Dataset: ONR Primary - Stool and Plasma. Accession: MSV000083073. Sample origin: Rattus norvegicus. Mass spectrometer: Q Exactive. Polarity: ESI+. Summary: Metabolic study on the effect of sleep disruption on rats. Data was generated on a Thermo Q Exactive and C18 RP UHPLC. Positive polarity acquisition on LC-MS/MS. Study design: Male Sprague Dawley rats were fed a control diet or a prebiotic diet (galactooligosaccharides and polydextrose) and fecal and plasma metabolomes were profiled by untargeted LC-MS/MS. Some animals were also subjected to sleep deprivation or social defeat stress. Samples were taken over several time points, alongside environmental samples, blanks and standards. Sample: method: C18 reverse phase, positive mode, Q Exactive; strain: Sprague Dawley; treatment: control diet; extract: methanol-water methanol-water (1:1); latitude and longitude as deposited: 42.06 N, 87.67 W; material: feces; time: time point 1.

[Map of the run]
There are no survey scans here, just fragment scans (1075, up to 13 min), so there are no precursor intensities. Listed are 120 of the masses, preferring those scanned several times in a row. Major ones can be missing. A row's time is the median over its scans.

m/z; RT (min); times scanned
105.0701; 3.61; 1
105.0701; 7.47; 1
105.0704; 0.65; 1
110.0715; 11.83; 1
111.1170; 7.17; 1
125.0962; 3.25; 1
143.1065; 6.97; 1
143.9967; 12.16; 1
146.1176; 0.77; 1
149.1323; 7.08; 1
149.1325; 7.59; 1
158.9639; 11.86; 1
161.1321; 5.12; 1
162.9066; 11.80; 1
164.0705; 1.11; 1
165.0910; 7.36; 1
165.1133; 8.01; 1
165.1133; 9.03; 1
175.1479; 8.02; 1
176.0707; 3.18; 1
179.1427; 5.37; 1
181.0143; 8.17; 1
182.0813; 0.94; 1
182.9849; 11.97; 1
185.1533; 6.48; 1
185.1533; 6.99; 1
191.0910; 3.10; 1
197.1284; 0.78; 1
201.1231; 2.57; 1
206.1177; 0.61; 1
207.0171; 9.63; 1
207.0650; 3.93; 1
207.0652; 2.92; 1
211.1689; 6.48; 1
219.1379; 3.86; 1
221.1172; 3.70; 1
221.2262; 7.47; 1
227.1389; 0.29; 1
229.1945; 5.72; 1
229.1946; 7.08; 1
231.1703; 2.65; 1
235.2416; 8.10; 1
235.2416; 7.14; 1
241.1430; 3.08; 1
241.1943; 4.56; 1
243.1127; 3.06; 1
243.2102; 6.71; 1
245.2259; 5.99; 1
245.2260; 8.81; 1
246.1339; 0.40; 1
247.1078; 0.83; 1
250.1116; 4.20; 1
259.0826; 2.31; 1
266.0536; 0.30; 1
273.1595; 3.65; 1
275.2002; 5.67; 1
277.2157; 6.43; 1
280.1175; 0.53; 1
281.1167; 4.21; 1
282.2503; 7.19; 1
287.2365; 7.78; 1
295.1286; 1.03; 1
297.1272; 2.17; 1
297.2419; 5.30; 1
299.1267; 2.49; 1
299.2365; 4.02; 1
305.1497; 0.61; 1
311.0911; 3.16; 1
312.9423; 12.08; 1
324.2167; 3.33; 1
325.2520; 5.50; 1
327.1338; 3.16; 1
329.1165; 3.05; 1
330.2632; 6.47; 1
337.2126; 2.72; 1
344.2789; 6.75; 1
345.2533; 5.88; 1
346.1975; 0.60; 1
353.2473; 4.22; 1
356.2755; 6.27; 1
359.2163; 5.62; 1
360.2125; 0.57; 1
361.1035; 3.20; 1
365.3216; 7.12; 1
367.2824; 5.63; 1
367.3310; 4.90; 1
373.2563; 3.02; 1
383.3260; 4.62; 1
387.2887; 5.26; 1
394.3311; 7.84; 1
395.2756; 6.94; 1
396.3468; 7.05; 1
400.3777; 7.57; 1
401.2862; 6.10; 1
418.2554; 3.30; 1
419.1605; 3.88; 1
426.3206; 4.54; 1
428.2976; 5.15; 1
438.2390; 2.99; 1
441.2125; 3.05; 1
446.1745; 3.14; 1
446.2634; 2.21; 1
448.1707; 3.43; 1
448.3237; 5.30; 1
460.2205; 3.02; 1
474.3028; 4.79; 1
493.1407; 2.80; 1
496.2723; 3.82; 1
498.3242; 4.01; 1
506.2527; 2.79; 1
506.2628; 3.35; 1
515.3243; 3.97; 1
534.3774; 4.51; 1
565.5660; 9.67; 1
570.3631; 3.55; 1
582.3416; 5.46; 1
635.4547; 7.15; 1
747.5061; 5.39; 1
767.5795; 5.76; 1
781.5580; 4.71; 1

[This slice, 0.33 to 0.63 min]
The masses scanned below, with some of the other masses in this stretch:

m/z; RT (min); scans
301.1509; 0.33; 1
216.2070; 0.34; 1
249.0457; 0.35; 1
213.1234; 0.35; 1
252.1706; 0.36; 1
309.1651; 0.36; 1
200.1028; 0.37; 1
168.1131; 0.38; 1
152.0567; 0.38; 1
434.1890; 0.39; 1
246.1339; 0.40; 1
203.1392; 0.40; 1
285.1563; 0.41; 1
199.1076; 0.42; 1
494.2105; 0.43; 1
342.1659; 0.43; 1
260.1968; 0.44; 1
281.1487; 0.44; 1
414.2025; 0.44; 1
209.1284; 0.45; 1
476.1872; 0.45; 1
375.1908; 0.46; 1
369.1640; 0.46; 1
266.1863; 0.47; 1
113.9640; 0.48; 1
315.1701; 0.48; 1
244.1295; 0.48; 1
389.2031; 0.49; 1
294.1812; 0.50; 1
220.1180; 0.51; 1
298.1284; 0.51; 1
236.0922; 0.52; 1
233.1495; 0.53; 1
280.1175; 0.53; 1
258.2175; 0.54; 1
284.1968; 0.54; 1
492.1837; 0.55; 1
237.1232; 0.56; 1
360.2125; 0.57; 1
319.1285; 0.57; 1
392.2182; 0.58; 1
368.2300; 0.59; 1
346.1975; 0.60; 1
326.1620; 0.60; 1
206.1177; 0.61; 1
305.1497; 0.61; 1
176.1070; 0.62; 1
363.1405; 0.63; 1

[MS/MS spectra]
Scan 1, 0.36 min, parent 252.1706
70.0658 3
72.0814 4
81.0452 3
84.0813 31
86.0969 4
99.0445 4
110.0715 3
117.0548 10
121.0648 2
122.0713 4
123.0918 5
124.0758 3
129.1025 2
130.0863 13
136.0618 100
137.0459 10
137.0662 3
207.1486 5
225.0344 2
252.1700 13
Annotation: By mass alone: 130.0863 C6H12NO2+, 123.0918 C7H11N2+, 84.0813 C5H10N+. Commonly read as 84.0813 (lysine or pipecolate immonium), though other structures fit.

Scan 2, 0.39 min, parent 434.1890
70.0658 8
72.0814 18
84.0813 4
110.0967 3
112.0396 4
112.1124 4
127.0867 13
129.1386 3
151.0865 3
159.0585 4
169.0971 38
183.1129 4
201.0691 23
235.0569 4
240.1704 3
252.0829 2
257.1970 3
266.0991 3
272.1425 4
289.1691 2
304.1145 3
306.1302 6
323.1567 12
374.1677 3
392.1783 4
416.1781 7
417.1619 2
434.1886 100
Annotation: Ion C17H32N5O4S2+, likely [M+H]+ of C17H31N5O4S2; structure open.
Assigned peaks: 70.0658 C4H8N+; 72.0814 C4H10N+; 84.0813 C5H10N+; 110.0967 C7H12N+; 112.0396 C5H6NO2+; 112.1124 C7H14N+; 127.0867 C6H11N2O+; 129.1386 C7H17N2+; 151.0865 C8H11N2O+; 159.0585 C6H11N2OS+; 169.0971 C8H13N2O2+; 183.1129 C9H15N2O2+; 201.0691 C8H13N2O2S+; 235.0569 C8H15N2O2S2+; 240.1704 C12H22N3O2+; 257.1970 C12H25N4O2+; 266.0991 C9H20N3O2S2+; 272.1425 C12H22N3O2S+; 289.1691 C12H25N4O2S+; 304.1145 C12H22N3O2S2+; 306.1302 C12H24N3O2S2+; 323.1567 C12H27N4O2S2+; 374.1677 C15H28N5O2S2+; 392.1783 C15H30N5O3S2+; 416.1781 C17H30N5O3S2+; 417.1619 C17H29N4O4S2+; 434.1886 C17H32N5O4S2+ precursor

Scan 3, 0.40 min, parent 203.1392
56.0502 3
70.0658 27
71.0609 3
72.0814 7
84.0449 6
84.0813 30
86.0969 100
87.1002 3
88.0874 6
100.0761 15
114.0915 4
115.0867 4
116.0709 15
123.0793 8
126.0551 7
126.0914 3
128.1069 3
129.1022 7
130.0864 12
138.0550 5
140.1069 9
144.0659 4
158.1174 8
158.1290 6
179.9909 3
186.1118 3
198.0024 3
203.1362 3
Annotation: Ion C9H19N2O3+, likely [M+H]+ of C9H18N2O3; structure open.
Possible structures for C9H18N2O3 [M+H]+ (probability): H-ile-ala-oh, CCC(C)C(N)C(=O)NC(C)C(=O)O, p=0.05; Leu-ala, CC(C)CC(N)C(=O)NC(C)C(=O)O, p=0.04; Ala-Leu, CC(C)CC(NC(=O)C(C)N)C(=O)O, p=0.04; not listed, p=0.87
Assigned peaks: 70.0658 C4H8N+; 72.0814 C4H10N+; 84.0449 C4H6NO+; 84.0813 C5H10N+; 86.0969 C5H12N+; 100.0761 C5H10NO+; 115.0867 C5H11N2O+; 116.0709 C5H10NO2+; 126.0551 C6H8NO2+; 129.1022 C6H13N2O+; 130.0864 C6H12NO2+; 140.1069 C8H14NO+; 144.0659 C6H10NO3+; 158.1174 C8H16NO2+

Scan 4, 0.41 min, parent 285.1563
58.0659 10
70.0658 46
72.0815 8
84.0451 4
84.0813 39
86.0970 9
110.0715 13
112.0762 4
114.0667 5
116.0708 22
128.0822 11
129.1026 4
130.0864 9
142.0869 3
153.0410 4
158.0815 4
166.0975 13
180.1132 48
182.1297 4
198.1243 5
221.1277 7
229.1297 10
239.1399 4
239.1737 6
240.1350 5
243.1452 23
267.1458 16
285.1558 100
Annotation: Ion C12H21N4O4+, likely [M+H]+ of C12H20N4O4; structure open. Class: Carboxylic acids and derivatives.
Possible structures for C12H20N4O4 [M+H]+ (probability): CC(=O)NC(CCCN=C1NC(=O)C(C)N1C)C(=O)O (in silico), p=0.13; not listed, p=0.87
Assigned peaks: 58.0659 C3H8N+; 70.0658 C4H8N+; 72.0815 C4H10N+; 84.0451 C4H6NO+; 84.0813 C5H10N+; 86.0970 C5H12N+; 110.0715 C5H8N3+; 112.0762 C6H10NO+; 114.0667 C4H8N3O+; 116.0708 C5H10NO2+; 128.0822 C5H10N3O+; 129.1026 C6H13N2O+; 130.0864 C6H12NO2+; 142.0869 C7H12NO2+; 153.0410 C5H5N4O2+; 158.0815 C7H12NO3+; 166.0975 C8H12N3O+; 180.1132 C9H14N3O+; 182.1297 C9H16N3O+; 198.1243 C9H16N3O2+; 229.1297 C9H17N4O3+; 240.1350 C11H18N3O3+; 243.1452 C10H19N4O3+; 267.1458 C12H19N4O3+; 285.1558 C12H21N4O4+ precursor

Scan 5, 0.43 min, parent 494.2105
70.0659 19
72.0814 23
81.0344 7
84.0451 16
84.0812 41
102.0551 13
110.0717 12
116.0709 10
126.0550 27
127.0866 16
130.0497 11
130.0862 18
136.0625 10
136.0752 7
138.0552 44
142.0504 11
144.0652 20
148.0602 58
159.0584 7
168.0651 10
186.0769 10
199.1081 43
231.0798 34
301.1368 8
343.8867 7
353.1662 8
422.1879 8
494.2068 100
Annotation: By mass alone: 144.0652 C6H10NO3+, 142.0504 C6H8NO3+, 138.0552 C7H8NO2+, 130.0862 C6H12NO2+, 130.0497 C5H8NO3+, 127.0866 C6H11N2O+, 126.0550 C6H8NO2+, 116.0709 C5H10NO2+, 110.0717 C5H8N3+, 102.0551 C4H8NO2+, 84.0812 C5H10N+, 84.0451 C4H6NO+, 72.0814 C4H10N+. Commonly read as 110.0717 (histidine immonium), 84.0812 (lysine or pipecolate immonium), 84.0451 (glutamate or glutamine fragment), though other structures fit. Ranked ion formulas (unconfirmed): C27H32N3O4S+ 0.24.

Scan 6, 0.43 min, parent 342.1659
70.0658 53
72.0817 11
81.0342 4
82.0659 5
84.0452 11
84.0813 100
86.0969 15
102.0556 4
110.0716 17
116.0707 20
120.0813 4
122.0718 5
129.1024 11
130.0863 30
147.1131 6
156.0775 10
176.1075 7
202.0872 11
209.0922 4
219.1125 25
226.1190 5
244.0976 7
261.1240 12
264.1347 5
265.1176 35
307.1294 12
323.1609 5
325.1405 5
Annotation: Best ion formula, uncertain: C15H24N3O6+. Another ion of the same compound would help confirm this.
Assigned peaks: 70.0658 C4H8N+; 72.0817 C4H10N+; 81.0342 C5H5O+; 82.0659 C5H8N+; 84.0452 C4H6NO+; 84.0813 C5H10N+; 86.0969 C5H12N+; 102.0556 C4H8NO2+; 110.0716 C5H8N3+; 116.0707 C5H10NO2+; 120.0813 C8H10N+; 122.0718 C6H8N3+; 129.1024 C6H13N2O+; 130.0863 C6H12NO2+; 147.1131 C6H15N2O2+; 156.0775 C6H10N3O2+; 176.1075 C11H14NO+; 202.0872 C12H12NO2+; 209.0922 C10H13N2O3+; 219.1125 C12H15N2O2+; 226.1190 C10H16N3O3+; 244.0976 C14H14NO3+; 261.1240 C14H17N2O3+; 264.1347 C13H18N3O3+; 307.1294 C15H19N2O5+; 325.1405 C15H21N2O6+

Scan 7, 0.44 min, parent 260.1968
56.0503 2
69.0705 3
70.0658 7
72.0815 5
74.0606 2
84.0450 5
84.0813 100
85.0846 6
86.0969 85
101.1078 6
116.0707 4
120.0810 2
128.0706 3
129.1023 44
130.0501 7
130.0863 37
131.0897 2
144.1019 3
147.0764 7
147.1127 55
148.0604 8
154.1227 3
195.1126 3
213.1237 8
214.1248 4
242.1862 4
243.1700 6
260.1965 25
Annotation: Ion C12H26N3O3+, likely [M+H]+ of C12H25N3O3; structure open. Class: Carboxylic acids and derivatives.
Possible structures for C12H25N3O3 [M+H]+ (probability): isoleucyl-lysine, CCC(C)C(N)C(=O)NC(CCCCN)C(=O)O, p=0.20; leucyllysine, CC(C)CC(N)C(=O)NC(CCCCN)C(=O)O, p=0.12; not listed, p=0.68
Assigned peaks: 70.0658 C4H8N+; 72.0815 C4H10N+; 84.0450 C4H6NO+; 84.0813 C5H10N+; 86.0969 C5H12N+; 101.1078 C5H13N2+; 129.1023 C6H13N2O+; 130.0501 C5H8NO3+; 130.0863 C6H12NO2+; 147.0764 C5H11N2O3+; 147.1127 C6H15N2O2+; 242.1862 C12H24N3O2+; 243.1700 C12H23N2O3+; 260.1965 C12H26N3O3+ precursor

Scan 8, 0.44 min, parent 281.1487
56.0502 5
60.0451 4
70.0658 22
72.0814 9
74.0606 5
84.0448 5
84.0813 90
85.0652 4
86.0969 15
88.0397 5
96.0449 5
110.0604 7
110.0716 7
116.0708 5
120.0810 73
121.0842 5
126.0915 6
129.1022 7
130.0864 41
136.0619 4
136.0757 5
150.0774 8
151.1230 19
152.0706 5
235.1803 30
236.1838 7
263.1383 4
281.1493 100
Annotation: Composition C14H21N2O4+; not identified further. A better scan would help confirm this.
Assigned peaks: 56.0502 C3H6N+; 60.0451 C2H6NO+; 70.0658 C4H8N+; 72.0814 C4H10N+; 74.0606 C3H8NO+; 84.0448 C4H6NO+; 84.0813 C5H10N+; 85.0652 C5H9O+; 86.0969 C5H12N+; 88.0397 C3H6NO2+; 96.0449 C5H6NO+; 110.0604 C6H8NO+; 116.0708 C5H10NO2+; 120.0810 C8H10N+; 126.0915 C7H12NO+; 129.1022 C6H13N2O+; 130.0864 C6H12NO2+; 136.0757 C8H10NO+; 151.1230 C9H15N2+; 152.0706 C8H10NO2+; 281.1493 C14H21N2O4+ precursor

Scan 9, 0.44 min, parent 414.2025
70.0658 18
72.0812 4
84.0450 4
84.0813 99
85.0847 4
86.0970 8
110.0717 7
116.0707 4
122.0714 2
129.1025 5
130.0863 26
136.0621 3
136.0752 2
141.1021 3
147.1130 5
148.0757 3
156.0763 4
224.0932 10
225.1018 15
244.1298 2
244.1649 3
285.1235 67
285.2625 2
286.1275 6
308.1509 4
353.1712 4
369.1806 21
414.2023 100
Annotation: By mass alone: 130.0863 C6H12NO2+, 129.1025 C6H13N2O+, 110.0717 C5H8N3+, 86.0970 C5H12N+, 84.0813 C5H10N+, 70.0658 C4H8N+. Commonly read as 84.0813 (lysine or pipecolate immonium), 70.0658 (proline immonium), though other structures fit.

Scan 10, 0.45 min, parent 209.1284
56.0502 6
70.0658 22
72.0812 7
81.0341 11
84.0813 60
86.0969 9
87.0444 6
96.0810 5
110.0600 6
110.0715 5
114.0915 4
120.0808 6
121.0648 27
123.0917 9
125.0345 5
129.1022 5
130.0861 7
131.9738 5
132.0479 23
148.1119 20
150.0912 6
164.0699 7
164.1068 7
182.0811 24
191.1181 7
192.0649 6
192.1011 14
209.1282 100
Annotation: Composition C11H17N2O2+; not identified further. A better scan would help confirm this.
Assigned peaks: 56.0502 C3H6N+; 70.0658 C4H8N+; 72.0812 C4H10N+; 81.0341 C5H5O+; 84.0813 C5H10N+; 86.0969 C5H12N+; 87.0444 C4H7O2+; 96.0810 C6H10N+; 110.0600 C6H8NO+; 114.0915 C6H12NO+; 120.0808 C8H10N+; 121.0648 C8H9O+; 123.0917 C7H11N2+; 125.0345 C5H5N2O2+; 129.1022 C6H13N2O+; 130.0861 C6H12NO2+; 148.1119 C10H14N+; 150.0912 C9H12NO+; 164.0699 C9H10NO2+; 164.1068 C10H14NO+; 191.1181 C11H15N2O+; 209.1282 C11H17N2O2+ precursor

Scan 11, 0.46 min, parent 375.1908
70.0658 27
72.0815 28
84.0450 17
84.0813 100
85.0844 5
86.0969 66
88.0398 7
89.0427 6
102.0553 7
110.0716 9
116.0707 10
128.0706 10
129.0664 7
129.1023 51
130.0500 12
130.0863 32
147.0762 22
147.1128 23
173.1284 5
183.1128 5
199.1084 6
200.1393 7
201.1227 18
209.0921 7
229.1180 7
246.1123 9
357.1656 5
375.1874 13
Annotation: Ranked ion formulas (unconfirmed): C20H27N2O5+ 0.66. The first would be C20H26N2O5 as [M+H]+. Assuming C20H27N2O5+: assigned product ions: 246.1123 C14H16NO3+, 229.1180 C10H17N2O4+, 209.0921 C10H13N2O3+, 199.1084 C9H15N2O3+, 183.1128 C9H15N2O2+, 173.1284 C8H17N2O2+, 147.1128 C6H15N2O2+, 147.0762 C5H11N2O3+, 130.0863 C6H12NO2+, 130.0500 C5H8NO3+, 129.1023 C6H13N2O+, 129.0664 C5H9N2O2+, 128.0706 C6H10NO2+, 116.0707 C5H10NO2+, 102.0553 C4H8NO2+, 88.0398 C3H6NO2+, 86.0969 C5H12N+, 84.0813 C5H10N+, 84.0450 C4H6NO+, 72.0815 C4H10N+, 70.0658 C4H8N+.

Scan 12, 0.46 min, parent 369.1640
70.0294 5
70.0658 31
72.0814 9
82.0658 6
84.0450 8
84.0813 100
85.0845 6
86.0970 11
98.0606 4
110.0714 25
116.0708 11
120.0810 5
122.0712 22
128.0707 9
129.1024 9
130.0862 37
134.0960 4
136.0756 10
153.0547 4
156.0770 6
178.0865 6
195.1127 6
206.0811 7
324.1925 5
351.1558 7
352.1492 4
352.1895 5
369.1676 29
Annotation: By mass alone: 156.0770 C6H10N3O2+, 136.0756 C8H10NO+, 130.0862 C6H12NO2+, 129.1024 C6H13N2O+, 128.0707 C6H10NO2+, 122.0712 C6H8N3+, 120.0810 C8H10N+, 116.0708 C5H10NO2+, 110.0714 C5H8N3+, 86.0970 C5H12N+, 84.0813 C5H10N+, 84.0450 C4H6NO+, 82.0658 C5H8N+, 72.0814 C4H10N+, 70.0658 C4H8N+. Commonly read as 110.0714 (histidine immonium), 84.0813 (lysine or pipecolate immonium), 70.0658 (proline immonium), though other structures fit. Ranked ion formulas (unconfirmed): C17H25N2O7+ 0.41.

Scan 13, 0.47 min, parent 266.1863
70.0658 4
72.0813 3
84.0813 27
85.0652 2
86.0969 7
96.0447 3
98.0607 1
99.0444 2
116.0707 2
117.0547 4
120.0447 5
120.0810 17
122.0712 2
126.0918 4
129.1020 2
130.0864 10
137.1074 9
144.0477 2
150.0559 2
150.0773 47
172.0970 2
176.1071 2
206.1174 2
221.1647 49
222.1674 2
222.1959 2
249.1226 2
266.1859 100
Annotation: Losses from the precursor: CH3NO to 221.1647. By mass alone: 137.1074 C8H13N2+, 130.0864 C6H12NO2+, 126.0918 C7H12NO+, 120.0810 C8H10N+, 96.0447 C5H6NO+, 86.0969 C5H12N+, 84.0813 C5H10N+, 72.0813 C4H10N+, 70.0658 C4H8N+. Commonly read as 120.0810 (phenylalanine immonium), 84.0813 (lysine or pipecolate immonium), though other structures fit.

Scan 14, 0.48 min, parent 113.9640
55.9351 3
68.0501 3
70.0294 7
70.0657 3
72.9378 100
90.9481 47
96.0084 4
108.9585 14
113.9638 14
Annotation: Likely iron adduct ion: FeC2H4NO+.

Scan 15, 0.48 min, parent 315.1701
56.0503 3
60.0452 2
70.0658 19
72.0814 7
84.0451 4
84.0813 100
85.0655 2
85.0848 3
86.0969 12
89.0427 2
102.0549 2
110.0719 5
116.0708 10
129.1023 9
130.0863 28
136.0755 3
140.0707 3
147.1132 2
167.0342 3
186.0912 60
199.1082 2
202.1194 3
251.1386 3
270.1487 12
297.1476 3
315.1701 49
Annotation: Best ion formula, uncertain: C18H23N2O3+. The call may need more than this one scan.
Assigned peaks: 70.0658 C4H8N+; 72.0814 C4H10N+; 84.0451 C4H6NO+; 84.0813 C5H10N+; 86.0969 C5H12N+; 116.0708 C5H10NO2+; 129.1023 C6H13N2O+; 130.0863 C6H12NO2+; 186.0912 C12H12NO+; 270.1487 C17H20NO2+; 315.1701 C18H23N2O3+ precursor

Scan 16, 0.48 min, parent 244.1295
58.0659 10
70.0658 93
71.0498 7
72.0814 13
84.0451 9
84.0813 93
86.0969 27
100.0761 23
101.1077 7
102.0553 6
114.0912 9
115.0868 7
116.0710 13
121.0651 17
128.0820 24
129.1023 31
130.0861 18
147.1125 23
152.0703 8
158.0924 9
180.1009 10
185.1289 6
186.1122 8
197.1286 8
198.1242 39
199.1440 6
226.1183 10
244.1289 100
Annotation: Ion C10H18N3O4+, likely [M+H]+ of C10H17N3O4; structure open.
Possible structures for C10H17N3O4 [M+H]+ (probability): NCCCC(NC(=O)C1CCC(=O)N1)C(=O)O (in silico), p=0.05; Prolyl-Gamma-glutamate, NC(CCC(=O)NC(=O)C1CCCN1)C(=O)O, p=0.04; Pro-Gln, NC(=O)CCC(NC(=O)C1CCCN1)C(=O)O, p=0.04; not listed, p=0.87
Assigned peaks: 58.0659 C3H8N+; 70.0658 C4H8N+; 71.0498 C4H7O+; 72.0814 C4H10N+; 84.0451 C4H6NO+; 84.0813 C5H10N+; 86.0969 C5H12N+; 100.0761 C5H10NO+; 101.1077 C5H13N2+; 102.0553 C4H8NO2+; 114.0912 C6H12NO+; 115.0868 C5H11N2O+; 116.0710 C5H10NO2+; 121.0651 C8H9O+; 128.0820 C5H10N3O+; 129.1023 C6H13N2O+; 130.0861 C6H12NO2+; 147.1125 C6H15N2O2+; 152.0703 C8H10NO2+; 158.0924 C6H12N3O2+; 185.1289 C9H17N2O2+; 186.1122 C9H16NO3+; 198.1242 C9H16N3O2+; 226.1183 C10H16N3O3+; 244.1289 C10H18N3O4+ precursor

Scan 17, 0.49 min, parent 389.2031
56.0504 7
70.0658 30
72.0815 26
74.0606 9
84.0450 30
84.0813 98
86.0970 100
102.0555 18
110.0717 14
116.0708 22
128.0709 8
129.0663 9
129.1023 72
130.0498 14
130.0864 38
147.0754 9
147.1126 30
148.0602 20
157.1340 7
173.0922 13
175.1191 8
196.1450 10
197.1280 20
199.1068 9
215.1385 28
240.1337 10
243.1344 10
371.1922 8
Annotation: [M+H]+ of C16H28N4O7; a weak lead is Gln-Leu-Glu, CC(C)CC(NC(=O)C(N)CCC(N)=O)C(=O)NC(CCC(=O)O)C(=O)O or something close to it. Class: Polypeptides.
Assigned peaks: 56.0504 C3H6N+; 70.0658 C4H8N+; 72.0815 C4H10N+; 74.0606 C3H8NO+; 84.0450 C4H6NO+; 84.0813 C5H10N+; 86.0970 C5H12N+; 102.0555 C4H8NO2+; 110.0717 C5H8N3+; 116.0708 C5H10NO2+; 128.0709 C6H10NO2+; 129.0663 C5H9N2O2+; 129.1023 C6H13N2O+; 130.0498 C5H8NO3+; 130.0864 C6H12NO2+; 147.1126 C6H15N2O2+; 148.0602 C5H10NO4+; 157.1340 C8H17N2O+; 173.0922 C7H13N2O3+; 175.1191 C6H15N4O2+; 196.1450 C10H18N3O+; 197.1280 C10H17N2O2+; 215.1385 C10H19N2O3+; 240.1337 C11H18N3O3+; 243.1344 C11H19N2O4+; 371.1922 C16H27N4O6+

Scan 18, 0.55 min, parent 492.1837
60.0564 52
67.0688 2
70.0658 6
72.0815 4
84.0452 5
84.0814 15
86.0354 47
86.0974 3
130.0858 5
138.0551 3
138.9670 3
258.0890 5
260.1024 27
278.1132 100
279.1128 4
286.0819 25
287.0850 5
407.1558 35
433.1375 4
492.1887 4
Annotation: By mass alone: 84.0814 C5H10N+, 84.0452 C4H6NO+, 70.0658 C4H8N+.

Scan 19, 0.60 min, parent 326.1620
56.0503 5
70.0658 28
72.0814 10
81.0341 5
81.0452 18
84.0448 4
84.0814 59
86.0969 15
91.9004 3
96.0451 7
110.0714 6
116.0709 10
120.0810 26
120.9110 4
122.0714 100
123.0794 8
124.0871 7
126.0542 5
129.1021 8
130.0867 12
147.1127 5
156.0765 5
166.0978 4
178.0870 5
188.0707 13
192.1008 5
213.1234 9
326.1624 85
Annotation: By mass alone: 156.0765 C6H10N3O2+, 147.1127 C6H15N2O2+, 130.0867 C6H12NO2+, 129.1021 C6H13N2O+, 124.0871 C6H10N3+, 122.0714 C6H8N3+, 120.0810 C8H10N+, 116.0709 C5H10NO2+, 110.0714 C5H8N3+, 96.0451 C5H6NO+, 86.0969 C5H12N+, 84.0814 C5H10N+, 81.0452 C4H5N2+, 81.0341 C5H5O+, 72.0814 C4H10N+, 70.0658 C4H8N+. Commonly read as 120.0810 (phenylalanine immonium), 84.0814 (lysine or pipecolate immonium), 70.0658 (proline immonium), though other structures fit. Ranked ion formulas (unconfirmed): C16H25ClN3O2+ 0.12.

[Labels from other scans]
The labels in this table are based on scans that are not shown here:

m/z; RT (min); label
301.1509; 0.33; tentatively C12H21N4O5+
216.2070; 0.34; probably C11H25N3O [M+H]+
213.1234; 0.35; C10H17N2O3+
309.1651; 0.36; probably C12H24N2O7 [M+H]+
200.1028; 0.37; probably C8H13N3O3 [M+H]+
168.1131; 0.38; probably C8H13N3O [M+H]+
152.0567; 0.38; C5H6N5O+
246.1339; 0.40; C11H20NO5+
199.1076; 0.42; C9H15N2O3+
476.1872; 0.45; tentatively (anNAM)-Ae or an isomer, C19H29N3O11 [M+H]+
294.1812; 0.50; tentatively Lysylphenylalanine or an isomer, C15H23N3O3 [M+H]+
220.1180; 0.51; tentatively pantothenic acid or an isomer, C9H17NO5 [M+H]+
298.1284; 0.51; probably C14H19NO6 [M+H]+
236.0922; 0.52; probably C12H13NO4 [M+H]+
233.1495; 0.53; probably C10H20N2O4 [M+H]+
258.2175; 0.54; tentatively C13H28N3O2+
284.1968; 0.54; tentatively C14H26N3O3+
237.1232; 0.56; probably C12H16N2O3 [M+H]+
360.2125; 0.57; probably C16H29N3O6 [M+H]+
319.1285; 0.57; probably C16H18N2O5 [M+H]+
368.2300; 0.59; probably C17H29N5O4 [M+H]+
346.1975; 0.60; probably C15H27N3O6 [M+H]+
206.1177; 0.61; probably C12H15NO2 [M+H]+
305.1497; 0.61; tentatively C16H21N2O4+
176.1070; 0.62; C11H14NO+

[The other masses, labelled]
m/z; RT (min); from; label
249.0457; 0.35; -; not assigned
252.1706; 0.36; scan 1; not assigned
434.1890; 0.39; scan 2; probably C17H31N5O4S2 [M+H]+
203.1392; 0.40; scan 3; probably C9H18N2O3 [M+H]+
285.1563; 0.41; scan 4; probably C12H20N4O4 [M+H]+
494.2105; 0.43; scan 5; not assigned
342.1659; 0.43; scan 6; tentatively C15H24N3O6+
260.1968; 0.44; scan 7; probably C12H25N3O3 [M+H]+
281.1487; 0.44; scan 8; probably C14H21N2O4+
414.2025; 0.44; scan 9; not assigned
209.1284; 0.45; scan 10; probably C11H17N2O2+
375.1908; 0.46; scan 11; not assigned
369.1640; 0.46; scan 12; not assigned
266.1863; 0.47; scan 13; not assigned
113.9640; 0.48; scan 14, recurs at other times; probably an iron adduct ion (perhaps background, or a peak's tail)
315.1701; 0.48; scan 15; tentatively C18H23N2O3+
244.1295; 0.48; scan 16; probably C10H17N3O4 [M+H]+
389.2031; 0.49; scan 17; tentatively Gln-Leu-Glu or an isomer, C16H28N4O7 [M+H]+
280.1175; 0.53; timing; probably [M+H-H2O]+ of the molecule that gives 298.1284 (C14H19NO6)
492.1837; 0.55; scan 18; not assigned
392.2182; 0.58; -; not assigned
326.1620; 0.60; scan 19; not assigned
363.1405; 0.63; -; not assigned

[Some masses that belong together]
- At 0.51 min, 2 masses probably come from one molecule, C14H19NO6: 298.1284 [M+H]+ and 280.1175 [M+H-H2O]+.